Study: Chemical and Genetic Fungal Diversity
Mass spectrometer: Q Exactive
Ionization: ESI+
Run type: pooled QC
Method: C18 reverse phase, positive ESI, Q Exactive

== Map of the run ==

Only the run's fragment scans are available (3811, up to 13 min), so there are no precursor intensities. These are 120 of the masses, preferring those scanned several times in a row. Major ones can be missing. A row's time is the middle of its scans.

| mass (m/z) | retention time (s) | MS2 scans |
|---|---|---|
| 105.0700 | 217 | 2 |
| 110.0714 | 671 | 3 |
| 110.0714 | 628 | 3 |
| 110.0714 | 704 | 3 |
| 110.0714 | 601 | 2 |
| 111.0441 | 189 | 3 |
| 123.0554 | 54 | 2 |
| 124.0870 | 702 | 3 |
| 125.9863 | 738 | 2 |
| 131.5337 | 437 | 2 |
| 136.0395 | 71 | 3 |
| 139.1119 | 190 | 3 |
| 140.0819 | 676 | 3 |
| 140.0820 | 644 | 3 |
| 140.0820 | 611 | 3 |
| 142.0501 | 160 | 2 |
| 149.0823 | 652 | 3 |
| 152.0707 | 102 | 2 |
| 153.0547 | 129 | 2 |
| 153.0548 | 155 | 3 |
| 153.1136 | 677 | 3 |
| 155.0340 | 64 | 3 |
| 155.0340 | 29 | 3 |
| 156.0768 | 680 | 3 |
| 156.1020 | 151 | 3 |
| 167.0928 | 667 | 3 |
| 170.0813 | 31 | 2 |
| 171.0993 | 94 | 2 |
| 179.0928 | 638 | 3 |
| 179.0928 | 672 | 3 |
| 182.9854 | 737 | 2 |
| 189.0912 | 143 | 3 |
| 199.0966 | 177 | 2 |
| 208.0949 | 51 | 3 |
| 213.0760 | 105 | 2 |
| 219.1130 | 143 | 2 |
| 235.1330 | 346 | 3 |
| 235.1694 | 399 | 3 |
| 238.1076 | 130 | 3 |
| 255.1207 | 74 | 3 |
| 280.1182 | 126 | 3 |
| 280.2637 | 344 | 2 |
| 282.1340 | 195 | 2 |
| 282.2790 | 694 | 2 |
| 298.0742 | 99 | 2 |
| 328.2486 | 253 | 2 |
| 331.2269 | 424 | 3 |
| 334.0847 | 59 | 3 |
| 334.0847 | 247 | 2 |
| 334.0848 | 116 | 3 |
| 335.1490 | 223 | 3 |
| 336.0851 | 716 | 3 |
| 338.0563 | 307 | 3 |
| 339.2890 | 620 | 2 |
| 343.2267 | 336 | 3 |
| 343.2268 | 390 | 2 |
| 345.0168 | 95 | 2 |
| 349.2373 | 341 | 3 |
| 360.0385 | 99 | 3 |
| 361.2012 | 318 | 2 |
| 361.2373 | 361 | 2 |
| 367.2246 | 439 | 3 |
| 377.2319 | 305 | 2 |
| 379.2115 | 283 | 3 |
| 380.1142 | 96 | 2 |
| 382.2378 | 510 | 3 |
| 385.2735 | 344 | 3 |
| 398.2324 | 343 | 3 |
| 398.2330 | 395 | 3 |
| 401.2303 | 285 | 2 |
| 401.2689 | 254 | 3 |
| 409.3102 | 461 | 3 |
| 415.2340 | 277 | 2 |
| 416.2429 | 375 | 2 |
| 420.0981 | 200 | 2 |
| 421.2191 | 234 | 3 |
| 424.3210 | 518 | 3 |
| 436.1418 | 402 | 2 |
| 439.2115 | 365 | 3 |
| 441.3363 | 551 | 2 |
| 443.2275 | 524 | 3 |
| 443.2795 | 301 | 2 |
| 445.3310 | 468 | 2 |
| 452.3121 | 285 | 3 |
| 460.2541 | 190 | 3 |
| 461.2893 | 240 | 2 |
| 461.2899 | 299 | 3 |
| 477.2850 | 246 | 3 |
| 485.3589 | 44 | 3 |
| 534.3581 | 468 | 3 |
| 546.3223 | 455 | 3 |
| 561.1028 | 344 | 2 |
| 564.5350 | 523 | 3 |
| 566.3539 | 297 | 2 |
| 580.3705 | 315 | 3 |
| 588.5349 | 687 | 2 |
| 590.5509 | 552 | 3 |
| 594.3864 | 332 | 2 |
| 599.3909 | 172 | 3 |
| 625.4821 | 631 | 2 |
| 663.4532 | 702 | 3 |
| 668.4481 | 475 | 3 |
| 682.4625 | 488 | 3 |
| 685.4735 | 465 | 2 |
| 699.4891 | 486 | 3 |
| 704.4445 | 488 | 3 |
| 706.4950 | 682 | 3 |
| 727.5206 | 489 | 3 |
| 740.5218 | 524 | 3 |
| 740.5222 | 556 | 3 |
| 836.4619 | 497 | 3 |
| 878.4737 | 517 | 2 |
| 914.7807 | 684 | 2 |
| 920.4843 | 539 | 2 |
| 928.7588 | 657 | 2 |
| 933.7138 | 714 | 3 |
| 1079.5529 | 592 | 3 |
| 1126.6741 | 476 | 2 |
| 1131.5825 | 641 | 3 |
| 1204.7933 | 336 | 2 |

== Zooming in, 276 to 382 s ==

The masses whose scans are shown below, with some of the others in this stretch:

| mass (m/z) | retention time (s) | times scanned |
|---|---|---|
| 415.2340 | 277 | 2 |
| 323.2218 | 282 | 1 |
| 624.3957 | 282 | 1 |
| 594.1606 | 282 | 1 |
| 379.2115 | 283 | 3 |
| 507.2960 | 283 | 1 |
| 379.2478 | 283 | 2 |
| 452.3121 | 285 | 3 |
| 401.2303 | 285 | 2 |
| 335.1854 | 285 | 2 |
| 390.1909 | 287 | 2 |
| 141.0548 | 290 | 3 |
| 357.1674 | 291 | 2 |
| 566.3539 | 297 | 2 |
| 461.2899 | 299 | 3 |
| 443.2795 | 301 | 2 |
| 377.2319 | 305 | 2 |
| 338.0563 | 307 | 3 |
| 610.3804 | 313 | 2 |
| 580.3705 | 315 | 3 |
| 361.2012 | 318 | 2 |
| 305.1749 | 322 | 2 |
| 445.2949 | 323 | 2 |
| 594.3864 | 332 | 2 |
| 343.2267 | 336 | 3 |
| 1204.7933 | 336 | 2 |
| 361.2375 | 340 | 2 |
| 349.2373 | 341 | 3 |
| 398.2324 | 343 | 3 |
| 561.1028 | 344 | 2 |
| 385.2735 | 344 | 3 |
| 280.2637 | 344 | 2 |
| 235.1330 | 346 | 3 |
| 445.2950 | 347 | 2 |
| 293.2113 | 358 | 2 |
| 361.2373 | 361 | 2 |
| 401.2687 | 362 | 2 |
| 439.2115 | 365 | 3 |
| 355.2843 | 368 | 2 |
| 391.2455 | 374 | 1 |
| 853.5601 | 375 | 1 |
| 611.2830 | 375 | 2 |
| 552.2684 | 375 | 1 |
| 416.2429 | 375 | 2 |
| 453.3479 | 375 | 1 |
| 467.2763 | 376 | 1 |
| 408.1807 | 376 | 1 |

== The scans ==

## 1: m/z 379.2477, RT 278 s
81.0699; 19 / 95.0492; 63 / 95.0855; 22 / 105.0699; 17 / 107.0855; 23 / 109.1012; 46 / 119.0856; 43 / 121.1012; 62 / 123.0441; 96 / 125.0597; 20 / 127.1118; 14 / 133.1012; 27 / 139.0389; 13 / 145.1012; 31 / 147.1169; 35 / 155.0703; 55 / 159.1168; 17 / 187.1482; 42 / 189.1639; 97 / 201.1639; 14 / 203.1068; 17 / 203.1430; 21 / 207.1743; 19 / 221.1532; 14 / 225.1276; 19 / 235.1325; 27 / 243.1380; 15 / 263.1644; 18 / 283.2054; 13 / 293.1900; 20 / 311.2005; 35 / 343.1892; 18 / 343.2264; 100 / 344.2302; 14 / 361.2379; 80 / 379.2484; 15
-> Ion formula C22H35O5+; adduct and structure open. Estimated probability 1.00. Class: Prenol lipids.
Peaks: 81.0699: C6H9+; 95.0492: C6H7O+; 95.0855: C7H11+; 105.0699: C8H9+; 107.0855: C8H11+; 109.1012: C8H13+; 119.0856: C9H11+; 121.1012: C9H13+; 123.0441: C7H7O2+; 125.0597: C7H9O2+; 127.1118: C8H15O+; 133.1012: C10H13+; 139.0389: C7H7O3+; 145.1012: C11H13+; 147.1169: C11H15+; 155.0703: C8H11O3+; 159.1168: C12H15+; 187.1482: C14H19+ loss of C8H16O5; 189.1639: C14H21+ loss of C8H14O5; 201.1639: C15H21+ loss of C7H14O5; 203.1068: C13H15O2+ loss of C9H20O3; 203.1430: C14H19O+ loss of C8H16O4; 207.1743: C14H23O+ loss of C8H12O4; 221.1532: C14H21O2+ loss of C8H14O3; 235.1325: C14H19O3+ loss of C8H16O2; 263.1644: C16H23O3+ loss of C6H12O2; 283.2054: C20H27O+; 293.1900: C21H25O+; 311.2005: C21H27O2+; 343.2264: C22H31O3+ loss of 2 H2O; 361.2379: C22H33O4+ loss of H2O; 379.2484: C22H35O5+ precursor

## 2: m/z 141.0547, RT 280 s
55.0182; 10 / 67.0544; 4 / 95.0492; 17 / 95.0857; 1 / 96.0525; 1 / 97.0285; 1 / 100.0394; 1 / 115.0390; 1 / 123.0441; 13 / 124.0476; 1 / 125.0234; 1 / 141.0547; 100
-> Ion formula C7H9O3+; adduct and structure open. Estimated probability 1.00.
Peaks: 55.0182: C3H3O+ loss of C4H6O2; 67.0544: C5H7+ loss of C2H2O3; 95.0492: C6H7O+ loss of CH2O2; 97.0285: C5H5O2+ loss of C2H4O; 115.0390: C5H7O3+ loss of C2H2; 123.0441: C7H7O2+ loss of H2O; 141.0547: C7H9O3+ precursor

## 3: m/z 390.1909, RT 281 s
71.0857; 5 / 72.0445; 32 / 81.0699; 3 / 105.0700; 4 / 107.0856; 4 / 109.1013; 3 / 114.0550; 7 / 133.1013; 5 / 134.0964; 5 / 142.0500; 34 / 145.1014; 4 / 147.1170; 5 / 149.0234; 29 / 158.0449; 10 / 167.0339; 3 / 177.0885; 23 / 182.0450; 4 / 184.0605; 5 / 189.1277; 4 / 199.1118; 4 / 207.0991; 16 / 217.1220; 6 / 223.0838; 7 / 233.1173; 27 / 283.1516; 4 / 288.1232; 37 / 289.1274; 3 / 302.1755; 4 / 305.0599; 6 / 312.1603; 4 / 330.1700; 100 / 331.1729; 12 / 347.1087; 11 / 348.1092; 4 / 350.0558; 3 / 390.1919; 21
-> C21H28NO6+; most likely C21H27NO6 as [M+H]+. No structure assigned. Estimated probability 0.91.
Peaks: 71.0857: C5H11+; 72.0445: C3H6NO+; 105.0700: C8H9+; 107.0856: C8H11+; 114.0550: C5H8NO2+; 133.1013: C10H13+; 134.0964: C9H12N+; 142.0500: C6H8NO3+; 147.1170: C11H15+; 149.0234: C8H5O3+; 158.0449: C6H8NO4+; 182.0450: C8H8NO4+; 184.0605: C8H10NO4+; 189.1277: C13H17O+; 199.1118: C14H15O+ loss of C7H13NO5; 217.1220: C14H17O2+ loss of C7H11NO4; 233.1173: C14H17O3+ loss of C7H11NO3; 288.1232: C16H18NO4+ loss of C5H10O2; 330.1700: C19H24NO4+ loss of C2H4O2; 390.1919: C21H28NO6+ precursor

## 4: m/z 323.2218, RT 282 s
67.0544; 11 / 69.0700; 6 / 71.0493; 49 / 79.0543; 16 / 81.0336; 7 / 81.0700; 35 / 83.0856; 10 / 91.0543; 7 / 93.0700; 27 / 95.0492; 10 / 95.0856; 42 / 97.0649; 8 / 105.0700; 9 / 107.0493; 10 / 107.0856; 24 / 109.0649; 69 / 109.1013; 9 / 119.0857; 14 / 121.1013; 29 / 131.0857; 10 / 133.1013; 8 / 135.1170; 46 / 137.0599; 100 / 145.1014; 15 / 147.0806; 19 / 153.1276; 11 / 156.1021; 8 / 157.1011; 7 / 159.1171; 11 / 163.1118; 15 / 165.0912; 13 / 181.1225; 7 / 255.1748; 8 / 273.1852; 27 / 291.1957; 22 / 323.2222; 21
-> Ion formula C19H31O4+; adduct and structure open. Estimated probability 1.00.
Peaks: 67.0544: C5H7+; 69.0700: C5H9+; 71.0493: C4H7O+; 79.0543: C6H7+; 81.0336: C5H5O+; 81.0700: C6H9+; 83.0856: C6H11+; 91.0543: C7H7+; 93.0700: C7H9+; 95.0492: C6H7O+; 95.0856: C7H11+; 97.0649: C6H9O+; 105.0700: C8H9+; 107.0493: C7H7O+; 107.0856: C8H11+; 109.0649: C7H9O+; 109.1013: C8H13+; 119.0857: C9H11+; 121.1013: C9H13+; 131.0857: C10H11+ loss of C9H20O4; 133.1013: C10H13+ loss of C9H18O4; 135.1170: C10H15+ loss of C9H16O4; 137.0599: C8H9O2+ loss of C11H22O2; 145.1014: C11H13+ loss of C8H18O4; 147.0806: C10H11O+ loss of C9H20O3; 153.1276: C10H17O+ loss of C9H14O3; 157.1011: C12H13+; 159.1171: C12H15+ loss of C7H16O4; 163.1118: C11H15O+ loss of C8H16O3; 165.0912: C10H13O2+ loss of C9H18O2; 181.1225: C11H17O2+ loss of C8H14O2; 255.1748: C18H23O+; 273.1852: C18H25O2+; 291.1957: C18H27O3+ loss of CH4O; 323.2222: C19H31O4+ precursor

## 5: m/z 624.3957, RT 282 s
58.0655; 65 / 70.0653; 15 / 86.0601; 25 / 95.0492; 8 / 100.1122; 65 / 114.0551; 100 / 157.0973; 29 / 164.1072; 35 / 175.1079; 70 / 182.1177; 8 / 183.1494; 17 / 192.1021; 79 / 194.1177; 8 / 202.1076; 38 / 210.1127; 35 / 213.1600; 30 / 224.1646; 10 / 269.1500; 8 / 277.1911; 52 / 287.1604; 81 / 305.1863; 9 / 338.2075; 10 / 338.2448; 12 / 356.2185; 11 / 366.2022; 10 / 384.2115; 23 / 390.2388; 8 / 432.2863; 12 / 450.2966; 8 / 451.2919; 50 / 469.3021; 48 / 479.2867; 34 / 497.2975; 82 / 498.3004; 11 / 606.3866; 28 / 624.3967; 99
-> C31H54N5O8+; most likely C31H53N5O8 as [M+H]+. No structure assigned. Estimated probability 1.00. Class: Peptidomimetics.
Ranked candidates for C31H53N5O8 [M+H]+: 0.43 CCC(C)C1NC(=O)C2CCCN2C(=O)C(CC(C)(C)O)OC(=O)CCNC(=O)C(C)N(C)C(=O)C(C(C)CC)N(C)C1=O; 0.57 not listed
Peaks: 58.0655: C3H8N+; 70.0653: C4H8N+; 86.0601: C4H8NO+; 95.0492: C6H7O+; 100.1122: C6H14N+; 114.0551: C5H8NO2+; 157.0973: C7H13N2O2+; 164.1072: C10H14NO+; 175.1079: C7H15N2O3+; 182.1177: C10H16NO2+; 183.1494: C10H19N2O+; 192.1021: C11H14NO2+; 194.1177: C11H16NO2+; 202.1076: C9H16NO4+; 210.1127: C11H16NO3+; 213.1600: C11H21N2O2+; 224.1646: C13H22NO2+; 269.1500: C13H21N2O4+; 277.1911: C16H25N2O2+; 287.1604: C13H23N2O5+; 305.1863: C17H25N2O3+; 338.2075: C17H28N3O4+; 338.2448: C18H32N3O3+; 356.2185: C17H30N3O5+; 366.2022: C18H28N3O5+; 390.2388: C21H32N3O4+; 432.2863: C24H38N3O4+ loss of C7H16N2O4; 450.2966: C24H40N3O5+ loss of C7H14N2O3; 451.2919: C23H39N4O5+ loss of C8H15NO3; 469.3021: C23H41N4O6+ loss of C8H13NO2; 479.2867: C24H39N4O6+ loss of C7H15NO2; 497.2975: C24H41N4O7+ loss of C7H13NO; 606.3866: C31H52N5O7+ loss of H2O; 624.3967: C31H54N5O8+ precursor

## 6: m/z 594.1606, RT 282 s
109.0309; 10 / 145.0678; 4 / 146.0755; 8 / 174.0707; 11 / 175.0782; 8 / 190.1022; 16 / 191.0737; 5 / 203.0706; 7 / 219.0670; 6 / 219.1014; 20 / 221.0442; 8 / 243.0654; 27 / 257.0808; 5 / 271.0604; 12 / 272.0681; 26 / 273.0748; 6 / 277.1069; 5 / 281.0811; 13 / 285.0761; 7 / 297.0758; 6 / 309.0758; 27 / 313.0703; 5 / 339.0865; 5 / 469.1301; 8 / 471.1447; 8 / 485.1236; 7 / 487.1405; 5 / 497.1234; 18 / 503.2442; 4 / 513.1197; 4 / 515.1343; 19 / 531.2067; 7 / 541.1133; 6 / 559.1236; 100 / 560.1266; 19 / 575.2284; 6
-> C30H28NO12+; most likely C30H24O12 as [M+NH4]+. No structure assigned. Estimated probability 0.95.
Ranked candidates for C30H24O12 [M+NH4]+: 0.19 COc1cc(O)c2c(c1)C1=C(c3c(O)c(O)cc(C)c3-c3cc(OC)cc(O)c3C(=O)O)C(=O)C(O)=CC1(C)OC2=O; 0.03 COc1cc(O)c2c(c1)C1=CC(=O)C3(O)Oc4c(O)cc(C)c(-c5cc(OC)cc(O)c5C(=O)O)c4C3C1(C)OC2=O (in silico); 0.78 not listed
Peaks: 203.0706: C12H11O3+; 219.1014: C13H15O3+; 221.0442: C11H9O5+; 243.0654: C14H11O4+; 257.0808: C15H13O4+; 271.0604: C15H11O5+; 272.0681: C15H12O5+•; 277.1069: C15H17O5+; 281.0811: C17H13O4+; 285.0761: C16H13O5+; 297.0758: C17H13O5+; 309.0758: C18H13O5+; 313.0703: C17H13O6+; 339.0865: C19H15O6+; 469.1301: C28H21O7+ loss of C2H7NO5; 471.1447: C28H23O7+ loss of C2H5NO5; 485.1236: C28H21O8+ loss of C2H7NO4; 487.1405: C28H23O8+ loss of C2H5NO4; 497.1234: C29H21O8+; 513.1197: C29H21O9+; 515.1343: C29H23O9+ loss of CH5NO3; 541.1133: C30H21O10+ loss of 2 H2O + NH3; 559.1236: C30H23O11+ loss of H2O + NH3

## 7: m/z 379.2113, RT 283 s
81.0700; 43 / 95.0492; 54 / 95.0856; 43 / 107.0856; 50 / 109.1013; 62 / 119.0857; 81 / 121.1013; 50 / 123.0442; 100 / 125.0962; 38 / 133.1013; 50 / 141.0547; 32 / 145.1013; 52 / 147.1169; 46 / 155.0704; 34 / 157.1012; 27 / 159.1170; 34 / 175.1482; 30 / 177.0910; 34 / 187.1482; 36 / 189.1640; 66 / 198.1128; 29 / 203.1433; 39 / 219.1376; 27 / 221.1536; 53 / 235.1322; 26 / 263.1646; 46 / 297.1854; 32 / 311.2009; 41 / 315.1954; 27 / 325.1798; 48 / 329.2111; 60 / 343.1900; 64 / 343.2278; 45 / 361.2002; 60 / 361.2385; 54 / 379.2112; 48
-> Ion formula C21H31O6+; adduct and structure open. Estimated probability 1.00.
Peaks: 81.0700: C6H9+; 95.0492: C6H7O+; 95.0856: C7H11+; 107.0856: C8H11+; 109.1013: C8H13+; 119.0857: C9H11+; 121.1013: C9H13+; 123.0442: C7H7O2+; 125.0962: C8H13O+; 133.1013: C10H13+; 141.0547: C7H9O3+; 145.1013: C11H13+; 147.1169: C11H15+; 155.0704: C8H11O3+; 157.1012: C12H13+; 159.1170: C12H15+; 175.1482: C13H19+; 177.0910: C11H13O2+; 187.1482: C14H19+ loss of C7H12O6; 189.1640: C14H21+ loss of C7H10O6; 203.1433: C14H19O+ loss of C7H12O5; 219.1376: C14H19O2+ loss of C7H12O4; 221.1536: C14H21O2+ loss of C7H10O4; 235.1322: C14H19O3+ loss of C7H12O3; 263.1646: C16H23O3+ loss of C5H8O3; 297.1854: C20H25O2+; 315.1954: C20H27O3+ loss of CH2O2 + H2O; 325.1798: C21H25O3+ loss of 3 H2O; 343.1900: C21H27O4+ loss of 2 H2O; 361.2002: C21H29O5+ loss of H2O; 379.2112: C21H31O6+ precursor

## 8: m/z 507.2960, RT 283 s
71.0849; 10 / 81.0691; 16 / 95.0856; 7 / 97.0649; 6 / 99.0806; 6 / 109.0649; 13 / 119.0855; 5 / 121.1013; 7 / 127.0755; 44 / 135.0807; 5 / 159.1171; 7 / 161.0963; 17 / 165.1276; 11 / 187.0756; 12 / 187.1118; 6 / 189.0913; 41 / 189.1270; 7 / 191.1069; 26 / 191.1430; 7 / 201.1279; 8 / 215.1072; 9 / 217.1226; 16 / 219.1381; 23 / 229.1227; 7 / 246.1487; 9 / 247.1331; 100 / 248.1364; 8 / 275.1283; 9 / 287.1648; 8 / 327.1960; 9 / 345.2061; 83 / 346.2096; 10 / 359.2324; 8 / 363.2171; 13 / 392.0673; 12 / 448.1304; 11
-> Ion formula C28H43O8+; adduct and structure open. Estimated probability 0.94.
Peaks: 71.0849: C5H11+; 81.0691: C6H9+; 95.0856: C7H11+; 97.0649: C6H9O+; 99.0806: C6H11O+; 109.0649: C7H9O+; 119.0855: C9H11+; 121.1013: C9H13+; 127.0755: C7H11O2+; 135.0807: C9H11O+; 159.1171: C12H15+; 161.0963: C11H13O+; 165.1276: C11H17O+; 187.0756: C12H11O2+; 187.1118: C13H15O+; 189.0913: C12H13O2+; 189.1270: C13H17O+; 191.1069: C12H15O2+; 191.1430: C13H19O+; 201.1279: C14H17O+; 215.1072: C14H15O2+; 217.1226: C14H17O2+; 219.1381: C14H19O2+; 229.1227: C15H17O2+; 247.1331: C15H19O3+; 275.1283: C16H19O4+; 287.1648: C18H23O3+; 327.1960: C21H27O3+ loss of C7H16O5; 345.2061: C21H29O4+ loss of C7H14O4; 363.2171: C21H31O5+ loss of C7H12O3

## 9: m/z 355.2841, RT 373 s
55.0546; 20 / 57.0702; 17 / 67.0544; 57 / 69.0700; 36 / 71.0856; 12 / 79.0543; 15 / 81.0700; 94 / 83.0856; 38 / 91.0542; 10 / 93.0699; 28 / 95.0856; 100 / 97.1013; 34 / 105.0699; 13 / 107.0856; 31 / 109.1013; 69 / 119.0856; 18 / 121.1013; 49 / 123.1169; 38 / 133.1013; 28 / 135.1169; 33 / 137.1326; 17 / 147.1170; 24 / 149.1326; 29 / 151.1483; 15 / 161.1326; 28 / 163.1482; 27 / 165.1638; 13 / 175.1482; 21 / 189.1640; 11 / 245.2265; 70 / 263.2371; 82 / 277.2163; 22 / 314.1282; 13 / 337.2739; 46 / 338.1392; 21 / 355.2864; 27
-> C21H39O4+; most likely C21H38O4 as [M+H]+. No structure assigned. Estimated probability 0.97.
Peaks: 55.0546: C4H7+; 57.0702: C4H9+; 67.0544: C5H7+; 69.0700: C5H9+; 71.0856: C5H11+; 79.0543: C6H7+; 81.0700: C6H9+; 83.0856: C6H11+; 91.0542: C7H7+; 93.0699: C7H9+; 95.0856: C7H11+; 97.1013: C7H13+; 105.0699: C8H9+; 107.0856: C8H11+; 109.1013: C8H13+; 119.0856: C9H11+; 121.1013: C9H13+; 123.1169: C9H15+; 133.1013: C10H13+; 135.1169: C10H15+; 137.1326: C10H17+; 147.1170: C11H15+; 149.1326: C11H17+; 151.1483: C11H19+; 161.1326: C12H17+; 163.1482: C12H19+ loss of C9H20O4; 165.1638: C12H21+ loss of C9H18O4; 175.1482: C13H19+; 189.1640: C14H21+; 245.2265: C18H29+; 263.2371: C18H31O+ loss of C3H8O3; 277.2163: C18H29O2+; 337.2739: C21H37O3+ loss of H2O; 355.2864: C21H39O4+ precursor

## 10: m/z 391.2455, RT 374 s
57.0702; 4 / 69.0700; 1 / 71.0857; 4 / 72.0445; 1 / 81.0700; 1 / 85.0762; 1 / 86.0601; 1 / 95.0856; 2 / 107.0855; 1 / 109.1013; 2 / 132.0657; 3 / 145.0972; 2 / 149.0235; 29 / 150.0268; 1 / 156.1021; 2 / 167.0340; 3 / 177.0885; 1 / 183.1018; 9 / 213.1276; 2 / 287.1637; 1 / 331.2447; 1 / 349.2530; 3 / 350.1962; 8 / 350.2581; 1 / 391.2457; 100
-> Ion formula probably C21H36NaO5+. Estimated probability 0.63.
Peaks: 57.0702: C4H9+; 69.0700: C5H9+; 71.0857: C5H11+; 81.0700: C6H9+; 95.0856: C7H11+; 107.0855: C8H11+; 109.1013: C8H13+; 149.0235: C8H5O3+; 167.0340: C8H7O4+; 183.1018: C10H15O3+; 213.1276: C15H17O+; 391.2457: C21H36NaO5+ precursor

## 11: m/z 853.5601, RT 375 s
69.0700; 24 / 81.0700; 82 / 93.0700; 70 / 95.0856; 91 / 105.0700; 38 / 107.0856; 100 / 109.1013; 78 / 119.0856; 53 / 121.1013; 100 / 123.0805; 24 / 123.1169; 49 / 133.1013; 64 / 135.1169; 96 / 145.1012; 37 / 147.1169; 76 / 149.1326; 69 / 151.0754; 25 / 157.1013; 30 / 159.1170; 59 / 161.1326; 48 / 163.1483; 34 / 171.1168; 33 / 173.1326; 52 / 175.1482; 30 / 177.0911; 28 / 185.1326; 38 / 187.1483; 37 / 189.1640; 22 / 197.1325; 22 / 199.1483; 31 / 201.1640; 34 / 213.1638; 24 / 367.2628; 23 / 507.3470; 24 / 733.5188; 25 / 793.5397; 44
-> Ion formula probably C54H77O8+. Another ion of the same compound would help confirm this. Estimated probability 0.85.
Peaks: 69.0700: C5H9+; 81.0700: C6H9+; 93.0700: C7H9+; 95.0856: C7H11+; 105.0700: C8H9+; 107.0856: C8H11+; 109.1013: C8H13+; 119.0856: C9H11+; 121.1013: C9H13+; 123.0805: C8H11O+; 123.1169: C9H15+; 133.1013: C10H13+; 135.1169: C10H15+; 145.1012: C11H13+; 147.1169: C11H15+; 149.1326: C11H17+; 151.0754: C9H11O2+; 157.1013: C12H13+; 159.1170: C12H15+; 161.1326: C12H17+; 163.1483: C12H19+; 171.1168: C13H15+; 173.1326: C13H17+; 175.1482: C13H19+; 177.0911: C11H13O2+; 185.1326: C14H17+; 187.1483: C14H19+; 189.1640: C14H21+; 197.1325: C15H17+; 199.1483: C15H19+; 201.1640: C15H21+; 213.1638: C16H21+; 367.2628: C25H35O2+; 507.3470: C33H47O4+; 733.5188: C50H69O4+ loss of C4H8O4; 793.5397: C52H73O6+ loss of C2H4O2

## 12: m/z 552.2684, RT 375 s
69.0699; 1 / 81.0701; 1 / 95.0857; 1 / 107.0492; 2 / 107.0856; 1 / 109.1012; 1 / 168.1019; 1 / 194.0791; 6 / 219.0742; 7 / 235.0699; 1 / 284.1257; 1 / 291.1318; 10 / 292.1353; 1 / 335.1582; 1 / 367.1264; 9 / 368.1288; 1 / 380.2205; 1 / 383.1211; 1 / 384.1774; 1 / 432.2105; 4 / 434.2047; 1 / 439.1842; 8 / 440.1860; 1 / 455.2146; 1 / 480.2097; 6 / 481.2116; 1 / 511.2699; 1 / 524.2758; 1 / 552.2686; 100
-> C28H39N3NaO7+; most likely C28H39N3O7 as [M+Na]+. No structure assigned. Estimated probability 0.99. Class: Peptidomimetics.
Peaks: 69.0699: C5H9+; 81.0701: C6H9+; 95.0857: C7H11+; 107.0492: C7H7O+; 107.0856: C8H11+; 109.1012: C8H13+; 168.1019: C9H14NO2+; 194.0791: C8H13NNaO3+; 219.0742: C9H12N2NaO3+; 235.0699: C9H12N2NaO4+; 284.1257: C15H19NNaO3+; 291.1318: C13H20N2NaO4+; 335.1582: C15H24N2NaO5+; 367.1264: C18H20N2NaO5+ loss of C10H19NO2; 380.2205: C22H31NNaO3+ loss of C6H8N2O4; 383.1211: C18H20N2NaO6+ loss of C10H19NO; 432.2105: C20H31N3NaO6+ loss of C8H8O; 434.2047: C23H29N3NaO4+ loss of C5H10O3; 439.1842: C22H28N2NaO6+ loss of C6H11NO; 455.2146: C23H32N2NaO6+ loss of C5H7NO; 480.2097: C24H31N3NaO6+ loss of C4H8O; 552.2686: C28H39N3NaO7+ precursor

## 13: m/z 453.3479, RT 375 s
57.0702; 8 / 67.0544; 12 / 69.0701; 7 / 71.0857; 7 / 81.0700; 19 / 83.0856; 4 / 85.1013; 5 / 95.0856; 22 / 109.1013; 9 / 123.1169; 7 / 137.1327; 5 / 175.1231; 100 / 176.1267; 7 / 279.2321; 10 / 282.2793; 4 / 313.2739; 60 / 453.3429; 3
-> Ion formula probably C29H45N2O2+. Estimated probability 0.82.
Peaks: 57.0702: C4H9+; 67.0544: C5H7+; 69.0701: C5H9+; 71.0857: C5H11+; 81.0700: C6H9+; 83.0856: C6H11+; 85.1013: C6H13+; 95.0856: C7H11+; 109.1013: C8H13+; 123.1169: C9H15+; 137.1327: C10H17+; 175.1231: C11H15N2+; 279.2321: C18H31O2+ loss of C11H14N2; 282.2793: C18H36NO+ loss of C11H9NO; 453.3429: C29H45N2O2+ precursor

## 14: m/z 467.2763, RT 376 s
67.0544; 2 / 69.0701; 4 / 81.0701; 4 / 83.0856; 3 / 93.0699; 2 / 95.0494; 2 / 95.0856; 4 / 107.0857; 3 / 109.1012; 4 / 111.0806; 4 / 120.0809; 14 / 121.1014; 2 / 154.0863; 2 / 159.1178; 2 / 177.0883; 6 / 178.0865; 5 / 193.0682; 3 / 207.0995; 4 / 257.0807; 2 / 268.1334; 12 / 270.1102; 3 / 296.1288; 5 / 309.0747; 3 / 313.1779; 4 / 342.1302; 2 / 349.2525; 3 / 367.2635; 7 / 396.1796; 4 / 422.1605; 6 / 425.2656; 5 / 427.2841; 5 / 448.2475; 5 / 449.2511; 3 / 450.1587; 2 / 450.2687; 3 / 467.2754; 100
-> Neutral losses: C2H2O to 425.2656. Low-mass fragments fit 154.0863 C8H12NO2+, 121.1014 C9H13+, 120.0809 C8H10N+, 111.0806 C7H11O+, 109.1012 C8H13+, 107.0857 C8H11+, 95.0856 C7H11+, 95.0494 C6H7O+, 93.0699 C7H9+, 83.0856 C6H11+, 81.0701 C6H9+, 69.0701 C5H9+, 67.0544 C5H7+. Often a marker: 120.0809 (phenylalanine immonium); isomers are possible.

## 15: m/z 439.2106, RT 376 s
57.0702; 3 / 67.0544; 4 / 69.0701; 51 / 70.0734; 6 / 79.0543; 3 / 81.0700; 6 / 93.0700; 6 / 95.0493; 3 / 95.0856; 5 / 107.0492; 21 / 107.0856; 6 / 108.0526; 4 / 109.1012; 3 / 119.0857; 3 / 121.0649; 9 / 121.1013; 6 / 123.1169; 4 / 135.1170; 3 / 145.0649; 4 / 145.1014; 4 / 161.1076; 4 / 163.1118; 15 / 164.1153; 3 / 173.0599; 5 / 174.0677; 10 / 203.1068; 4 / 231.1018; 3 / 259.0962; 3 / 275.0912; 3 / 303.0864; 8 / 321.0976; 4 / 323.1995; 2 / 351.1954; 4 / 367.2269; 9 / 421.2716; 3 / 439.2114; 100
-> C26H31O6+; most likely C26H30O6 as [M+H]+. No structure assigned. Estimated probability 0.89.
Ranked candidates for C26H30O6 [M+H]+: 0.10 CCC(C)C=CC=CC=CC(=O)C=C(O)C1=C2CC3=C(COC(C)C3)C(=O)C2(C)OC1=O (in silico); 0.90 not listed
Peaks: 57.0702: C4H9+; 67.0544: C5H7+; 69.0701: C5H9+; 79.0543: C6H7+; 81.0700: C6H9+; 93.0700: C7H9+; 95.0493: C6H7O+; 95.0856: C7H11+; 107.0492: C7H7O+; 107.0856: C8H11+; 109.1012: C8H13+; 119.0857: C9H11+; 121.0649: C8H9O+; 121.1013: C9H13+; 123.1169: C9H15+; 135.1170: C10H15+; 145.0649: C10H9O+; 145.1014: C11H13+; 163.1118: C11H15O+; 173.0599: C11H9O2+; 174.0677: C11H10O2+•; 203.1068: C13H15O2+; 231.1018: C14H15O3+; 259.0962: C15H15O4+ loss of C11H16O2; 275.0912: C15H15O5+ loss of C11H16O; 303.0864: C16H15O6+ loss of C10H16; 351.1954: C23H27O3+ loss of C3H4O3; 367.2269: C24H31O3+ loss of C2O3; 439.2114: C26H31O6+ precursor

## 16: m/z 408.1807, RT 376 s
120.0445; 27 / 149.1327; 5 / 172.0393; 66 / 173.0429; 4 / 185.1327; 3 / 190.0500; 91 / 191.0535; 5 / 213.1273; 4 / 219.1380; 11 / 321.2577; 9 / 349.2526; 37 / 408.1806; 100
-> Ion formula probably C24H26NO5+. Estimated probability 0.76.
Peaks: 120.0445: C7H6NO+; 149.1327: C11H17+; 172.0393: C10H6NO2+; 190.0500: C10H8NO3+; 213.1273: C15H17O+ loss of C9H9NO4; 219.1380: C14H19O2+ loss of C10H7NO3; 408.1806: C24H26NO5+ precursor

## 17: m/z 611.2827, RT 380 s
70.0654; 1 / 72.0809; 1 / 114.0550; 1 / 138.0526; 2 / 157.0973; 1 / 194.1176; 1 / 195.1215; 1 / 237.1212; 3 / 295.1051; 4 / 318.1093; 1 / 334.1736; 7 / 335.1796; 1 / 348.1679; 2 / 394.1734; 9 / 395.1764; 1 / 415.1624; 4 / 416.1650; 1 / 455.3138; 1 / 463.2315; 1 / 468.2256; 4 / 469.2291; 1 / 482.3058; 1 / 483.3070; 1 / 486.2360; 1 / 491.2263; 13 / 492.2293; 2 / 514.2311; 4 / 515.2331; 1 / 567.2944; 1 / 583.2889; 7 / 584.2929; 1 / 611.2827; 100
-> Ion formula probably C33H40N4NaO6+. Estimated probability 0.58.
Ranked candidates for C33H40N4O6 [M+Na]+: 0.13 CC(C)C1NC(=O)C2CCCN2C(=O)C(Cc2ccccc2)NC(=O)C(Cc2ccccc2)OC(=O)C2CCCN2C1=O (in silico); 0.87 not listed
Peaks: 70.0654: C4H8N+; 72.0809: C4H10N+; 114.0550: C5H8NO2+; 138.0526: C5H9NNaO2+; 194.1176: C11H16NO2+; 195.1215: C7H16N4NaO+; 237.1212: C10H18N2NaO3+; 295.1051: C15H16N2NaO3+; 334.1736: C15H25N3NaO4+; 348.1679: C19H23N3NaO2+; 394.1734: C20H25N3NaO4+; 463.2315: C24H32N4NaO4+ loss of C9H8O2; 468.2256: C27H31N3NaO3+ loss of C6H9NO3; 486.2360: C27H33N3NaO4+ loss of C6H7NO2; 491.2263: C25H32N4NaO5+ loss of C8H8O; 514.2311: C28H33N3NaO5+ loss of C5H7NO; 567.2944: C32H40N4NaO4+ loss of CO2; 583.2889: C32H40N4NaO5+ loss of CO; 611.2827: C33H40N4NaO6+ precursor

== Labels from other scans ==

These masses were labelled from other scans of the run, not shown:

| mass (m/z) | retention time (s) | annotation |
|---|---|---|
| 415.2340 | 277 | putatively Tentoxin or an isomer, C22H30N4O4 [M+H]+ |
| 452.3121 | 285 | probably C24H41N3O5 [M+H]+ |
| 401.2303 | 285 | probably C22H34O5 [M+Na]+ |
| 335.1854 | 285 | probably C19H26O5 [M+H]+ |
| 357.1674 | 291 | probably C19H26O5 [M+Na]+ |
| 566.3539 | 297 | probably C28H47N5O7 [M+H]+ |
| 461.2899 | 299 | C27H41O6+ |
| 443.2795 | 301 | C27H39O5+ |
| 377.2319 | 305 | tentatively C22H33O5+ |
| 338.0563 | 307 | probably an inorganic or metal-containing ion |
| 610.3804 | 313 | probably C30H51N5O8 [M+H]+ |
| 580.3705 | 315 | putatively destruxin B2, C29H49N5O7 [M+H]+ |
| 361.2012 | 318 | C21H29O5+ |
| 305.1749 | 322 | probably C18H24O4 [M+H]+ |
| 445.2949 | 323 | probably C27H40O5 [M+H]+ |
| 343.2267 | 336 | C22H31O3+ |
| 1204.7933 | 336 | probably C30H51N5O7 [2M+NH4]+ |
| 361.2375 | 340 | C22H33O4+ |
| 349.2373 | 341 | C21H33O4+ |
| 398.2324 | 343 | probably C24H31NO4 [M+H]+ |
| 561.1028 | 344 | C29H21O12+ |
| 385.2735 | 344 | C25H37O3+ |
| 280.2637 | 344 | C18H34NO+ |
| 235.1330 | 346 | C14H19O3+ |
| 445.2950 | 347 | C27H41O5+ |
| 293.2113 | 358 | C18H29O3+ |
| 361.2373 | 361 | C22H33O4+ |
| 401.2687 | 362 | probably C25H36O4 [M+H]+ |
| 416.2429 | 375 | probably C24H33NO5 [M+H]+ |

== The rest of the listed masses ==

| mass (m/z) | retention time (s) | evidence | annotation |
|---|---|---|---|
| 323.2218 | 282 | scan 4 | C19H31O4+ |
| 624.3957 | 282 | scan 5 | probably C31H53N5O8 [M+H]+ |
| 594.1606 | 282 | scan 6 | probably C30H24O12 [M+NH4]+ |
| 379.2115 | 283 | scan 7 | C21H31O6+ |
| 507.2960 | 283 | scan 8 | C28H43O8+ |
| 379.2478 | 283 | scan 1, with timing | probably [M+H]+ of the molecule that gives 401.2303 (C22H34O5) |
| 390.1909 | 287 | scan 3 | probably C21H27NO6 [M+H]+ |
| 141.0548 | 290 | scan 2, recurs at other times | C7H9O3+ (perhaps background, or a peak's tail) |
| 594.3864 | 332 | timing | probably [M+H]+ of the molecule that gives 1204.7933 (C30H51N5O7) |
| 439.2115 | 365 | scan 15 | probably C26H30O6 [M+H]+ |
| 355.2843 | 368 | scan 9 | probably C21H38O4 [M+H]+ |
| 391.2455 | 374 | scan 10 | tentatively C21H36NaO5+ |
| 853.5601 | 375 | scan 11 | tentatively C54H77O8+ |
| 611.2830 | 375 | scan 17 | tentatively C33H40N4NaO6+ |
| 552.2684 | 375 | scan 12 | probably C28H39N3O7 [M+Na]+ |
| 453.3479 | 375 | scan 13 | tentatively C29H45N2O2+ |
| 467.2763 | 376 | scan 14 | unknown |
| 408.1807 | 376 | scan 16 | tentatively C24H26NO5+ |

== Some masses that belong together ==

- At 285 s, 2 masses probably come from one molecule, C22H34O5: 401.2303 [M+Na]+ and 379.2478 [M+H]+.
- At 336 s, 2 masses probably come from one molecule, C30H51N5O7: 1204.7933 [2M+NH4]+ and 594.3864 [M+H]+.